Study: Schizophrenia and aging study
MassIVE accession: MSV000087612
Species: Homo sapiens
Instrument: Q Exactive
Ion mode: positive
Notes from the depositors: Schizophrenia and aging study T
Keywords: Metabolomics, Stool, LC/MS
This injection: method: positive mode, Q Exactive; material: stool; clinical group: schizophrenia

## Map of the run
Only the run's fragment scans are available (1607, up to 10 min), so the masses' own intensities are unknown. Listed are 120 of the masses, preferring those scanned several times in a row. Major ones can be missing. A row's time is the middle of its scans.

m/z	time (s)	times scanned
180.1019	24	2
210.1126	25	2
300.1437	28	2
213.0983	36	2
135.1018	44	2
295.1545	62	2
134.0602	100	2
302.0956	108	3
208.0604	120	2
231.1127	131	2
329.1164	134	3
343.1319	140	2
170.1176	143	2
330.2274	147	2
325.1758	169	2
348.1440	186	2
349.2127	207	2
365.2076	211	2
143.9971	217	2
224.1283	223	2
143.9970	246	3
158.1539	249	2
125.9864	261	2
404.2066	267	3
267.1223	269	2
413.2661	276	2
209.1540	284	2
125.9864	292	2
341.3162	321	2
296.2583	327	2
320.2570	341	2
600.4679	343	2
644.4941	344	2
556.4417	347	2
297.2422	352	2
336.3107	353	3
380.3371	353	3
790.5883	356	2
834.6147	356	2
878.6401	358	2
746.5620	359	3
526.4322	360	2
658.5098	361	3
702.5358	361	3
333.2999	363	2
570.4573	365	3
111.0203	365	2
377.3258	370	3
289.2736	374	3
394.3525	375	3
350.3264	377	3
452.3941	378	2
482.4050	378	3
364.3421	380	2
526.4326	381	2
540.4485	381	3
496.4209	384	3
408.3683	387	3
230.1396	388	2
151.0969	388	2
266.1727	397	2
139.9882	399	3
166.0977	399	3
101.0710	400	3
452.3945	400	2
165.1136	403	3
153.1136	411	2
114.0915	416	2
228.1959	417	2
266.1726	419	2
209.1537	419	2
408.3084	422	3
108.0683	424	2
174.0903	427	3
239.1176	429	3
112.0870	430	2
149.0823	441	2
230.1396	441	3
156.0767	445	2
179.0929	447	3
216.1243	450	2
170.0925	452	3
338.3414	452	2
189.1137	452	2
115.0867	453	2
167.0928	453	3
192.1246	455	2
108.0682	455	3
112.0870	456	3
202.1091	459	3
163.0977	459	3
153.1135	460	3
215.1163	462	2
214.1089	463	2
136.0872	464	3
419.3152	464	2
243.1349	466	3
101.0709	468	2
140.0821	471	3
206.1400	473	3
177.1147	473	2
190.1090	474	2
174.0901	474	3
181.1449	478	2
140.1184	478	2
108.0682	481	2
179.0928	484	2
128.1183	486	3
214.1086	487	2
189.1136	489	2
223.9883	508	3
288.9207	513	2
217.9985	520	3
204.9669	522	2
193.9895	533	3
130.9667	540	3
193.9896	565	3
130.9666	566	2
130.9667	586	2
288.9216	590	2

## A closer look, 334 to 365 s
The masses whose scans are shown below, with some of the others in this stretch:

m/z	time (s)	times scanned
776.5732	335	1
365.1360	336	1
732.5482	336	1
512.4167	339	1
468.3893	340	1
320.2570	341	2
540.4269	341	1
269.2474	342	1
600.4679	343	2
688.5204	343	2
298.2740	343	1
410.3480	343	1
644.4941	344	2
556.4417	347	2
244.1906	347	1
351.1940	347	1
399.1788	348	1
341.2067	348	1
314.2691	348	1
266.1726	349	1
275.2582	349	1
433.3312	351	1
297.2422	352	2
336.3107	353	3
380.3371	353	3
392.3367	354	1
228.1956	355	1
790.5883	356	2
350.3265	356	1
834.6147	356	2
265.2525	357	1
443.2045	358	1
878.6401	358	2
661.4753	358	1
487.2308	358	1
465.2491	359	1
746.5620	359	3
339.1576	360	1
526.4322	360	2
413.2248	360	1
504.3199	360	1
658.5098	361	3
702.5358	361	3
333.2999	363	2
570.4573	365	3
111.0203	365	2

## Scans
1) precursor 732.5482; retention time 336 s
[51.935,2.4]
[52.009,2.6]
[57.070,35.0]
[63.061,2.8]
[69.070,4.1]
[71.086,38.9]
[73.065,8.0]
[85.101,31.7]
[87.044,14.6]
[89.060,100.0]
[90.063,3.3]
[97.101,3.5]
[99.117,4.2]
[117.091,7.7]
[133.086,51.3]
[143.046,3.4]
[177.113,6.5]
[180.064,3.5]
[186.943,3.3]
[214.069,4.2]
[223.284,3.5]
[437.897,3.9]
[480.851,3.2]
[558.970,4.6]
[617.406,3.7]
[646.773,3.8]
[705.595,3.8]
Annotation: Likely formula C36H74O13 ([M+NH4]+, ion C36H78NO13+). Class: Organooxygen compounds.
Candidates for C36H74O13 [M+NH4]+, with the chance of each:
- 0.46 CCCCCCCCCCCCOCCOCCOCCOCCOCCOCCOCCOCCOCCOCCOCCOCCO
- 0.54 not listed
Peaks:
- m/z 57.070 C4H9+
- m/z 69.070 C5H9+
- m/z 71.086 C5H11+
- m/z 73.065 C4H9O+
- m/z 85.101 C6H13+
- m/z 87.044 C4H7O2+
- m/z 89.060 C4H9O2+
- m/z 99.117 C7H15+
- m/z 117.091 C6H13O2+
- m/z 133.086 C6H13O3+
- m/z 177.113 C8H17O4+

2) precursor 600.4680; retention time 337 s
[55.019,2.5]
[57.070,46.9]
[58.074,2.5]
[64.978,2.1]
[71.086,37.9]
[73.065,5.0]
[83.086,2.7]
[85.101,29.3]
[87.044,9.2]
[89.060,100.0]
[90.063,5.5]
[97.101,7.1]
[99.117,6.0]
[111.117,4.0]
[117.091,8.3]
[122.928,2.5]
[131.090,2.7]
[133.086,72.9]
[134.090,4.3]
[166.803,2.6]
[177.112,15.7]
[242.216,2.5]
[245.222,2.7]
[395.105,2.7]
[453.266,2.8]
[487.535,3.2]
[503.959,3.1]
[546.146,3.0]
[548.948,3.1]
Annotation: [M+NH4]+, C30H62O10, O(CCOCCOCCOCCOCCO)CCOCCOCCOCCOCCCCCCCCCCCC, Polidocanol [level 2] Chain isomers are possible. Belongs to Organic oxygen compounds / Organooxygen compounds.
Peaks:
- m/z 57.070 C4H9+
- m/z 71.086 C5H11+
- m/z 73.065 C4H9O+
- m/z 83.086 C6H11+
- m/z 85.101 C6H13+
- m/z 87.044 C4H7O2+
- m/z 89.060 C4H9O2+
- m/z 97.101 C7H13+
- m/z 99.117 C7H15+
- m/z 111.117 C8H15+
- m/z 117.091 C6H13O2+
- m/z 133.086 C6H13O3+
- m/z 177.112 C8H17O4+

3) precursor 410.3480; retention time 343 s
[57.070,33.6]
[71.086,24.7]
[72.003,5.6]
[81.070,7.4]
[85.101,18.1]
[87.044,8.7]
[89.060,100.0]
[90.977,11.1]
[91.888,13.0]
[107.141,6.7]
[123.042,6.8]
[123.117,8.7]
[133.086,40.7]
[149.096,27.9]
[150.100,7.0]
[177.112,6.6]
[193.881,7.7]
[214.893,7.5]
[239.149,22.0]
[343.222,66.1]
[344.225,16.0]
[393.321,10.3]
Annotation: [M+NH4]+ of C21H44O6; a weak lead is 2-[2-[2-[2-(2-undecoxyethoxy)ethoxy]ethoxy]ethoxy]ethanol, CCCCCCCCCCCOCCOCCOCCOCCOCCO or something close to it. Class: Organooxygen compounds.
Peaks:
- m/z 57.070 C4H9+
- m/z 71.086 C5H11+
- m/z 81.070 C6H9+
- m/z 85.101 C6H13+
- m/z 87.044 C4H7O2+
- m/z 123.117 C9H15+
- m/z 149.096 C10H13O+
- m/z 239.149 C10H23O6+
- m/z 393.321 C21H45O6+

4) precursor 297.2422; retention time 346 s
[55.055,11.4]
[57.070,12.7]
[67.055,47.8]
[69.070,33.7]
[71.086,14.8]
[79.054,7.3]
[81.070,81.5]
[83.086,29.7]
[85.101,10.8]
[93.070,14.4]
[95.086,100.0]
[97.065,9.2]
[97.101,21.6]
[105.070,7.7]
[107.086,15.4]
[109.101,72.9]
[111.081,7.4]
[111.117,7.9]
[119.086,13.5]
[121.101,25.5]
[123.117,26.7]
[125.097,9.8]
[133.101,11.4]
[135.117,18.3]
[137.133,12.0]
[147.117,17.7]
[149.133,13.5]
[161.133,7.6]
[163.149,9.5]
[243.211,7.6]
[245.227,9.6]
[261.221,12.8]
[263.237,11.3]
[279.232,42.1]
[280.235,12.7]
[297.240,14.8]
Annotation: A weak lead: FA 18:1;O2, C18H34O4, [M+H-H2O]+.
Peaks:
- m/z 55.055 C4H7+
- m/z 57.070 C4H9+
- m/z 67.055 C5H7+
- m/z 69.070 C5H9+
- m/z 71.086 C5H11+
- m/z 79.054 C6H7+
- m/z 81.070 C6H9+
- m/z 83.086 C6H11+
- m/z 85.101 C6H13+
- m/z 93.070 C7H9+
- m/z 95.086 C7H11+
- m/z 97.065 C6H9O+
- m/z 97.101 C7H13+
- m/z 105.070 C8H9+
- m/z 107.086 C8H11+
- m/z 109.101 C8H13+
- m/z 111.081 C7H11O+
- m/z 111.117 C8H15+
- m/z 119.086 C9H11+
- m/z 121.101 C9H13+
- m/z 123.117 C9H15+
- m/z 125.097 C8H13O+
- m/z 133.101 C10H13+
- m/z 135.117 C10H15+
- m/z 137.133 C10H17+
- m/z 147.117 C11H15+
- m/z 149.133 C11H17+
- m/z 161.133 C12H17+
- m/z 163.149 C12H19+
- m/z 243.211 C18H27+
- m/z 261.221 C18H29O+
- m/z 279.232 C18H31O2+
- m/z 297.240 C18H33O3+ (precursor)

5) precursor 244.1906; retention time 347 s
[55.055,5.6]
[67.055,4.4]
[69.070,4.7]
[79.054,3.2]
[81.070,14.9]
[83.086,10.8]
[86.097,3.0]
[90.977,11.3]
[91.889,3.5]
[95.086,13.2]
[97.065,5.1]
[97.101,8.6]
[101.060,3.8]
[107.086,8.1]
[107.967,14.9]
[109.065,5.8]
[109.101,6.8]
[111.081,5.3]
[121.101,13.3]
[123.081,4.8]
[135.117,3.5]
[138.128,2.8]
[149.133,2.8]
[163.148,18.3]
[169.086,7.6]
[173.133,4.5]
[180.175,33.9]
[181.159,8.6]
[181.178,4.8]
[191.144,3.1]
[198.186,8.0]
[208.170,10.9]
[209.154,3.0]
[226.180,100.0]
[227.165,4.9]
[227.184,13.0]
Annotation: Likely formula C13H25NO3 ([M+H]+, ion C13H26NO3+). Class: Fatty Acyls.
Candidates for C13H25NO3 [M+H]+, with the chance of each:
- 0.21 13-amino-13-oxotridecanoic acid, NC(=O)CCCCCCCCCCCC(=O)O (in silico)
- 0.79 not listed
Peaks:
- m/z 55.055 C4H7+
- m/z 67.055 C5H7+
- m/z 69.070 C5H9+
- m/z 81.070 C6H9+
- m/z 83.086 C6H11+
- m/z 95.086 C7H11+
- m/z 97.065 C6H9O+
- m/z 97.101 C7H13+
- m/z 107.086 C8H11+
- m/z 109.065 C7H9O+
- m/z 109.101 C8H13+
- m/z 111.081 C7H11O+
- m/z 121.101 C9H13+
- m/z 123.081 C8H11O+
- m/z 163.148 C12H19+
- m/z 173.133 C13H17+
- m/z 180.175 C12H22N+
- m/z 181.159 C12H21O+
- m/z 198.186 C12H24NO+
- m/z 208.170 C13H22NO+
- m/z 226.180 C13H24NO2+
- m/z 227.165 C13H23O3+

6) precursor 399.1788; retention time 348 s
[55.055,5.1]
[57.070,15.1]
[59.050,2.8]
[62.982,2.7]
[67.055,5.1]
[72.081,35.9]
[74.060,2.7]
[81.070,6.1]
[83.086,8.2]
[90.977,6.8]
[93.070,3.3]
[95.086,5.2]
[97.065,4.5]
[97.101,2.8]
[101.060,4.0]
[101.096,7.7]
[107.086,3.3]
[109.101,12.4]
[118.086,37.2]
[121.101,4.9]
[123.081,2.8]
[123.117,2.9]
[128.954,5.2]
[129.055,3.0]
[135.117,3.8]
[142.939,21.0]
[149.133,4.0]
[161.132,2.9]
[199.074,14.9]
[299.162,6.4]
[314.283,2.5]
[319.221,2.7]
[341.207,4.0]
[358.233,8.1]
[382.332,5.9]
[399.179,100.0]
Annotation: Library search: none. Formula: undetermined. By mass alone: 161.132 C12H17+, 149.133 C11H17+, 135.117 C10H15+, 129.055 C6H9O3+, 123.117 C9H15+, 123.081 C8H11O+, 121.101 C9H13+, 118.086 C5H12NO2+, 109.101 C8H13+, 107.086 C8H11+, 101.096 C6H13O+, 101.060 C5H9O2+, 97.101 C7H13+, 97.065 C6H9O+, 95.086 C7H11+, 93.070 C7H9+, 83.086 C6H11+, 81.070 C6H9+, 74.060 C3H8NO+, 72.081 C4H10N+, 67.055 C5H7+, 59.050 C3H7O+, 57.070 C4H9+, 55.055 C4H7+.

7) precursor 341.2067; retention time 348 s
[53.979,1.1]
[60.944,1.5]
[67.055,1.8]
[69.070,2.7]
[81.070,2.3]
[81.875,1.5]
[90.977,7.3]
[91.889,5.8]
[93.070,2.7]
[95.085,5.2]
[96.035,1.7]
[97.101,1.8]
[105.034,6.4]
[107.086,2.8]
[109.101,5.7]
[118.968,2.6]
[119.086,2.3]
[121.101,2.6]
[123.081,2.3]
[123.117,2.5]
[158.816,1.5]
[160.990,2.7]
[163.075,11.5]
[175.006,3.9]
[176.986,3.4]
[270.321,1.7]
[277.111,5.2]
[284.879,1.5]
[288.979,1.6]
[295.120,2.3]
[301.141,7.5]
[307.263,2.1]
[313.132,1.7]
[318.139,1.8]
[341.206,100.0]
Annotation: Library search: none. Formula: undetermined. By mass alone: 123.117 C9H15+, 123.081 C8H11O+, 121.101 C9H13+, 119.086 C9H11+, 109.101 C8H13+, 107.086 C8H11+, 97.101 C7H13+, 95.085 C7H11+, 93.070 C7H9+, 81.070 C6H9+, 69.070 C5H9+, 67.055 C5H7+.

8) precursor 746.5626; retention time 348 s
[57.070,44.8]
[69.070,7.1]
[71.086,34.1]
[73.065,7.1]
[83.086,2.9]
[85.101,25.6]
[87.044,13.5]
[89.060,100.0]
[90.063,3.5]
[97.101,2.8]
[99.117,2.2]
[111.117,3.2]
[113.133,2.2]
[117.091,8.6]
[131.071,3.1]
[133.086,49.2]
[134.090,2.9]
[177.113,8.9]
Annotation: Likely formula C37H76O13 ([M+NH4]+, ion C37H80NO13+). Class: Organooxygen compounds.
Peaks:
- m/z 57.070 C4H9+
- m/z 69.070 C5H9+
- m/z 71.086 C5H11+
- m/z 73.065 C4H9O+
- m/z 85.101 C6H13+
- m/z 87.044 C4H7O2+
- m/z 89.060 C4H9O2+
- m/z 117.091 C6H13O2+
- m/z 133.086 C6H13O3+
- m/z 177.113 C8H17O4+

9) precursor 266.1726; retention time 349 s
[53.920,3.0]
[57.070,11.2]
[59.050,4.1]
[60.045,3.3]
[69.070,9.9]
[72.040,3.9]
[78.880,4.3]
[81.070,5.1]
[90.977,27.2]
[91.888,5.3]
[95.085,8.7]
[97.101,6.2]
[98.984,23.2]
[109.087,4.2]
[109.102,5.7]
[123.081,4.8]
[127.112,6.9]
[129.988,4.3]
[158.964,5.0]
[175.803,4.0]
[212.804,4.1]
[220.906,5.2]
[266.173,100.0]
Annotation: Likely formula C13H25NO3 ([M+Na]+, ion C13H25NNaO3+). Class: Fatty Acyls. This ion alone may not settle the call.
Peaks:
- m/z 57.070 C4H9+
- m/z 59.050 C3H7O+
- m/z 60.045 C2H6NO+
- m/z 69.070 C5H9+
- m/z 81.070 C6H9+
- m/z 95.085 C7H11+
- m/z 97.101 C7H13+
- m/z 109.102 C8H13+
- m/z 123.081 C8H11O+
- m/z 127.112 C8H15O+
- m/z 266.173 C13H25NNaO3+ (precursor)

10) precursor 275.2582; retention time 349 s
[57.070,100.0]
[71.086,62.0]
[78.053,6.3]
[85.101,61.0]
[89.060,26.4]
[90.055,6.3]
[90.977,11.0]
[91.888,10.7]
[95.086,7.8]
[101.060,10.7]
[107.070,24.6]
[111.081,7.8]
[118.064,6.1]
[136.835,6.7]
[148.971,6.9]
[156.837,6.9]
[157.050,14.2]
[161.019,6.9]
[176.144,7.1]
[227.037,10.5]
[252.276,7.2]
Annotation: Likely 2-(2-dodecoxyethoxy)ethanol, CCCCCCCCCCCCOCCOCCO or a close isomer (C16H34O3, [M+H]+). Class: Organooxygen compounds.
Peaks:
- m/z 57.070 C4H9+
- m/z 71.086 C5H11+
- m/z 85.101 C6H13+
- m/z 95.086 C7H11+
- m/z 101.060 C5H9O2+
- m/z 107.070 C4H11O3+
- m/z 111.081 C7H11O+

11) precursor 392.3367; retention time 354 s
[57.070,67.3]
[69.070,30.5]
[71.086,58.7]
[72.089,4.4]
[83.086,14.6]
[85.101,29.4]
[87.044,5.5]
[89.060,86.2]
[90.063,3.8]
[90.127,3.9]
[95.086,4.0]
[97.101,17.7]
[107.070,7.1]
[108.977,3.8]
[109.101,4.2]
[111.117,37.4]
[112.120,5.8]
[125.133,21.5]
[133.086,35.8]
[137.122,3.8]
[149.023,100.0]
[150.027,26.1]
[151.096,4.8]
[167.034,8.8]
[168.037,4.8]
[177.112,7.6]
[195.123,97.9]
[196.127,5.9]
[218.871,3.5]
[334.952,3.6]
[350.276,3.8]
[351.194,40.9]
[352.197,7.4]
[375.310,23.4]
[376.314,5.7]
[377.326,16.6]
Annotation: Likely formula C21H42O5 ([M+NH4]+, ion C21H46NO5+). Class: Organooxygen compounds.
Peaks:
- m/z 57.070 C4H9+
- m/z 69.070 C5H9+
- m/z 71.086 C5H11+
- m/z 83.086 C6H11+
- m/z 85.101 C6H13+
- m/z 87.044 C4H7O2+
- m/z 97.101 C7H13+
- m/z 107.070 C4H11O3+
- m/z 109.101 C8H13+
- m/z 111.117 C8H15+
- m/z 125.133 C9H17+
- m/z 151.096 C6H15O4+
- m/z 195.123 C8H19O5+
- m/z 375.310 C21H43O5+

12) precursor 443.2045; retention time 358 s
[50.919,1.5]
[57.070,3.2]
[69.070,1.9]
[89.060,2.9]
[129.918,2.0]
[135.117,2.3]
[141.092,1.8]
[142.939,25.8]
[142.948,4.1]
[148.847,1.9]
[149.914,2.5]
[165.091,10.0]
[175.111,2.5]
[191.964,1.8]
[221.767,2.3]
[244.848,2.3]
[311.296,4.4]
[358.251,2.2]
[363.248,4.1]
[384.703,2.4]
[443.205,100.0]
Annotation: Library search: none. Formula: undetermined. Losses from the precursor: SO3 to 363.248. By mass alone: 135.117 C10H15+, 89.060 C4H9O2+, 69.070 C5H9+, 57.070 C4H9+.

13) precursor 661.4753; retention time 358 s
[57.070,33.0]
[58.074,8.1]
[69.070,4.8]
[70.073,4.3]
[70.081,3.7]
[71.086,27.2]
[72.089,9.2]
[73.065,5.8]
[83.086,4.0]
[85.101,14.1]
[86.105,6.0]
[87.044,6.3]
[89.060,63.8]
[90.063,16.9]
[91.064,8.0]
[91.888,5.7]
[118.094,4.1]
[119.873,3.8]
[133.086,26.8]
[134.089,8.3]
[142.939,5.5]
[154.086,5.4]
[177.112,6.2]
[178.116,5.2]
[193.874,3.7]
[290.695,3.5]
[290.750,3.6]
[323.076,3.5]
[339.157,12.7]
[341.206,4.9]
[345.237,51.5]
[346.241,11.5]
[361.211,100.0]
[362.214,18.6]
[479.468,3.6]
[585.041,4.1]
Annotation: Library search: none. Formula: undetermined. By mass alone: 154.086 C8H12NO2+, 133.086 C6H13O3+, 89.060 C4H9O2+, 87.044 C4H7O2+, 85.101 C6H13+, 73.065 C4H9O+, 71.086 C5H11+, 57.070 C4H9+.

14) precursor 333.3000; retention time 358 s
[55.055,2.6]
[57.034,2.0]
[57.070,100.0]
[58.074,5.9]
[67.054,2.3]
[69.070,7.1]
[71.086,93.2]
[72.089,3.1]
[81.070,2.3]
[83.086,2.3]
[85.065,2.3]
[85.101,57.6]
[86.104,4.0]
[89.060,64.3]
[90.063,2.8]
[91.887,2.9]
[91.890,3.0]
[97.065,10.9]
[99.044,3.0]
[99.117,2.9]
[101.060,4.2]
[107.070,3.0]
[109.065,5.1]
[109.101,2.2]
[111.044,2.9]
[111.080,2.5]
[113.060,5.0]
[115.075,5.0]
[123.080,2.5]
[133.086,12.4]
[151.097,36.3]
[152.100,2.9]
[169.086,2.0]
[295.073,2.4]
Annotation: [M+H]+ of C19H40O4; a weak lead is 2-[2-(2-tridecoxyethoxy)ethoxy]ethanol, CCCCCCCCCCCCCOCCOCCOCCO or something close to it. Class: Organooxygen compounds.
Peaks:
- m/z 57.070 C4H9+
- m/z 69.070 C5H9+
- m/z 71.086 C5H11+
- m/z 85.101 C6H13+
- m/z 97.065 C6H9O+
- m/z 101.060 C5H9O2+
- m/z 109.065 C7H9O+
- m/z 113.060 C6H9O2+
- m/z 115.075 C6H11O2+
- m/z 151.097 C6H15O4+

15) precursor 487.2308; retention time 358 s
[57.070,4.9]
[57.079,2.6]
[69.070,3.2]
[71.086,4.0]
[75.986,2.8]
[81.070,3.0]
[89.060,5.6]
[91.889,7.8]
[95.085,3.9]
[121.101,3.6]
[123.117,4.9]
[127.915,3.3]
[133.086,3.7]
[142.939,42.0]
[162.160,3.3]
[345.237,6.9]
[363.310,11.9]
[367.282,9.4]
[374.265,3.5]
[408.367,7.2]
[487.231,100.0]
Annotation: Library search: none. Formula: undetermined. By mass alone: 162.160 C7H20N3O+, 133.086 C6H13O3+, 123.117 C9H15+, 121.101 C9H13+, 95.085 C7H11+, 89.060 C4H9O2+, 81.070 C6H9+, 71.086 C5H11+, 69.070 C5H9+, 57.070 C4H9+.

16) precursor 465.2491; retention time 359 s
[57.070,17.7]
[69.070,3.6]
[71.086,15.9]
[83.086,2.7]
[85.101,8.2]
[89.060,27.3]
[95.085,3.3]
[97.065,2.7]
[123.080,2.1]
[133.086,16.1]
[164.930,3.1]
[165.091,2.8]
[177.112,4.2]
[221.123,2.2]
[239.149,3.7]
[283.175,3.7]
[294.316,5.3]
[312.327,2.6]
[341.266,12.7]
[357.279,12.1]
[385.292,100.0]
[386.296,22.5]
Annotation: Likely formula C20H42O8S ([M+Na]+, ion C20H42NaO8S+). This ion alone may not settle the call.
Peaks:
- m/z 57.070 C4H9+
- m/z 71.086 C5H11+
- m/z 85.101 C6H13+
- m/z 89.060 C4H9O2+
- m/z 133.086 C6H13O3+
- m/z 177.112 C8H17O4+
- m/z 341.266 C18H38NaO4+
- m/z 385.292 C20H42NaO5+

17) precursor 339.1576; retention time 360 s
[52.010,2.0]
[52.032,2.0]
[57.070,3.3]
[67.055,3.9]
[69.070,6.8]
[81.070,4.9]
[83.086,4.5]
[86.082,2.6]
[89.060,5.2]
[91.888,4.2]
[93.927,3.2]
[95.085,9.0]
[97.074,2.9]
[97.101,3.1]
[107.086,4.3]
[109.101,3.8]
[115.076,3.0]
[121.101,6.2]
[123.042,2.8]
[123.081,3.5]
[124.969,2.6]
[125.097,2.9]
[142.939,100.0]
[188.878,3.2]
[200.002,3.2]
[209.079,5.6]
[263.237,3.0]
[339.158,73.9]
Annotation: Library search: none. Formula: undetermined. By mass alone: 121.101 C9H13+, 95.085 C7H11+, 89.060 C4H9O2+, 69.070 C5H9+.

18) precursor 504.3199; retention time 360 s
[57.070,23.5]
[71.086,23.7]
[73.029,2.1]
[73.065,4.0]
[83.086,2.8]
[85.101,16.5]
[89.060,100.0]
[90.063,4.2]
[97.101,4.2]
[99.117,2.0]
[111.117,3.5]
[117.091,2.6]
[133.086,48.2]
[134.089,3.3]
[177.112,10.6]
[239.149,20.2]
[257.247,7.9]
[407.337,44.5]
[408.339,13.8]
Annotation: Likely C12-alkyl-5-ethoxy-sulfate, CCCCCCCCCCCCOCCOCCOCCOCCOCCOS(=O)(=O)O or a close isomer (C22H46O9S, [M+NH4]+). Class: Organic sulfuric acids and derivatives.
Peaks:
- m/z 57.070 C4H9+
- m/z 71.086 C5H11+
- m/z 73.065 C4H9O+
- m/z 85.101 C6H13+
- m/z 89.060 C4H9O2+
- m/z 97.101 C7H13+
- m/z 133.086 C6H13O3+
- m/z 177.112 C8H17O4+
- m/z 239.149 C10H23O6+
- m/z 257.247 C16H33O2+
- m/z 407.337 C22H47O6+

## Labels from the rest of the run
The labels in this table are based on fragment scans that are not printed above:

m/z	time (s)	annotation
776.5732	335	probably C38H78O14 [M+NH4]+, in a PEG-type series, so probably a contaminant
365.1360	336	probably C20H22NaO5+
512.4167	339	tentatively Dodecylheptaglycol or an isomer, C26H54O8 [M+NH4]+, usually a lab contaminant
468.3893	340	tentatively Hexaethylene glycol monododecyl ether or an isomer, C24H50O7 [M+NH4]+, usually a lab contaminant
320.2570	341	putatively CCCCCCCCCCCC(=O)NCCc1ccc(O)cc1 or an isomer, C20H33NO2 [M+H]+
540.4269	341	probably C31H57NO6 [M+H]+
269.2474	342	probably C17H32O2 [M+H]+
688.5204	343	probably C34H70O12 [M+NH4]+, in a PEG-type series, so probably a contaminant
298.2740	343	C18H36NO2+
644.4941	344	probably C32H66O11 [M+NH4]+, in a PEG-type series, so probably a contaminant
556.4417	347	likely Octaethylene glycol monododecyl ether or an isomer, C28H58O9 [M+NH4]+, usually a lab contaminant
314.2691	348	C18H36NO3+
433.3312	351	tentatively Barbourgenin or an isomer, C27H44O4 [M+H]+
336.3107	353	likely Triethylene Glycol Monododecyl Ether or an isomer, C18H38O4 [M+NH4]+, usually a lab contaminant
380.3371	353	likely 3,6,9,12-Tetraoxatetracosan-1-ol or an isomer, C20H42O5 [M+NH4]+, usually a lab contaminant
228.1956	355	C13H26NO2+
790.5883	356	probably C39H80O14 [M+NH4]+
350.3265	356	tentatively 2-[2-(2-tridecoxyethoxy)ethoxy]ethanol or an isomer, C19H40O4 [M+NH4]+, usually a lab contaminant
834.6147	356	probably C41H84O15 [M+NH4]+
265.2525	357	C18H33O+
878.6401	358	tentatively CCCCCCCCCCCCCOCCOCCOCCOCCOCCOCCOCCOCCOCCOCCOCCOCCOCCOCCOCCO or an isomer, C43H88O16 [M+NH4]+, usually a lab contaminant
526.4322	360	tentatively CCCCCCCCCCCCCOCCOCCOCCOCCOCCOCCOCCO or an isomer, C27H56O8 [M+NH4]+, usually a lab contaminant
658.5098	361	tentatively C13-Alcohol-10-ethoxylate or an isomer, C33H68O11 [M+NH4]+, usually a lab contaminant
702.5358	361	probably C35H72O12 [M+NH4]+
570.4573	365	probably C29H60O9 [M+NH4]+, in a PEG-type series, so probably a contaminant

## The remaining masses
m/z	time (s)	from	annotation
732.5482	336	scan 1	probably C36H74O13 [M+NH4]+, in a PEG-type series, so probably a contaminant
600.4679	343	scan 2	putatively Polidocanol or an isomer, C30H62O10 [M+NH4]+, usually a lab contaminant
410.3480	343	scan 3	tentatively 2-[2-[2-[2-(2-undecoxyethoxy)ethoxy]ethoxy]ethoxy]ethanol or an isomer, C21H44O6 [M+NH4]+, usually a lab contaminant
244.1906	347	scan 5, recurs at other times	probably C13H25NO3 [M+H]+ (perhaps background, or a peak's tail)
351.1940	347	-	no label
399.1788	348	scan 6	no label
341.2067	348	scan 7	no label
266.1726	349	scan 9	probably C13H25NO3 [M+Na]+
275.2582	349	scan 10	likely 2-(2-dodecoxyethoxy)ethanol or an isomer, C16H34O3 [M+H]+, usually a lab contaminant
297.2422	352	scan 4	tentatively FA 18:1;O2, C18H34O4 [M+H-H2O]+
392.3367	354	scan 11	probably C21H42O5 [M+NH4]+
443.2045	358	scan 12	no label
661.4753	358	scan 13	no label
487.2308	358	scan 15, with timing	probably [M+2Na-H]+ of the molecule that gives 465.2491 (C20H42O8S)
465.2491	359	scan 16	probably C20H42O8S [M+Na]+
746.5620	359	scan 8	probably C37H76O13 [M+NH4]+
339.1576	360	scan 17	no label
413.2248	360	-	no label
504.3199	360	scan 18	likely C12-alkyl-5-ethoxy-sulfate or an isomer, C22H46O9S [M+NH4]+, usually a lab contaminant
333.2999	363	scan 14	tentatively 2-[2-(2-tridecoxyethoxy)ethoxy]ethanol or an isomer, C19H40O4 [M+H]+, usually a lab contaminant
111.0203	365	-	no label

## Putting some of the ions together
- At 359 s, 2 masses probably come from one molecule, C20H42O8S: 465.2491 [M+Na]+ and 487.2308 [M+2Na-H]+.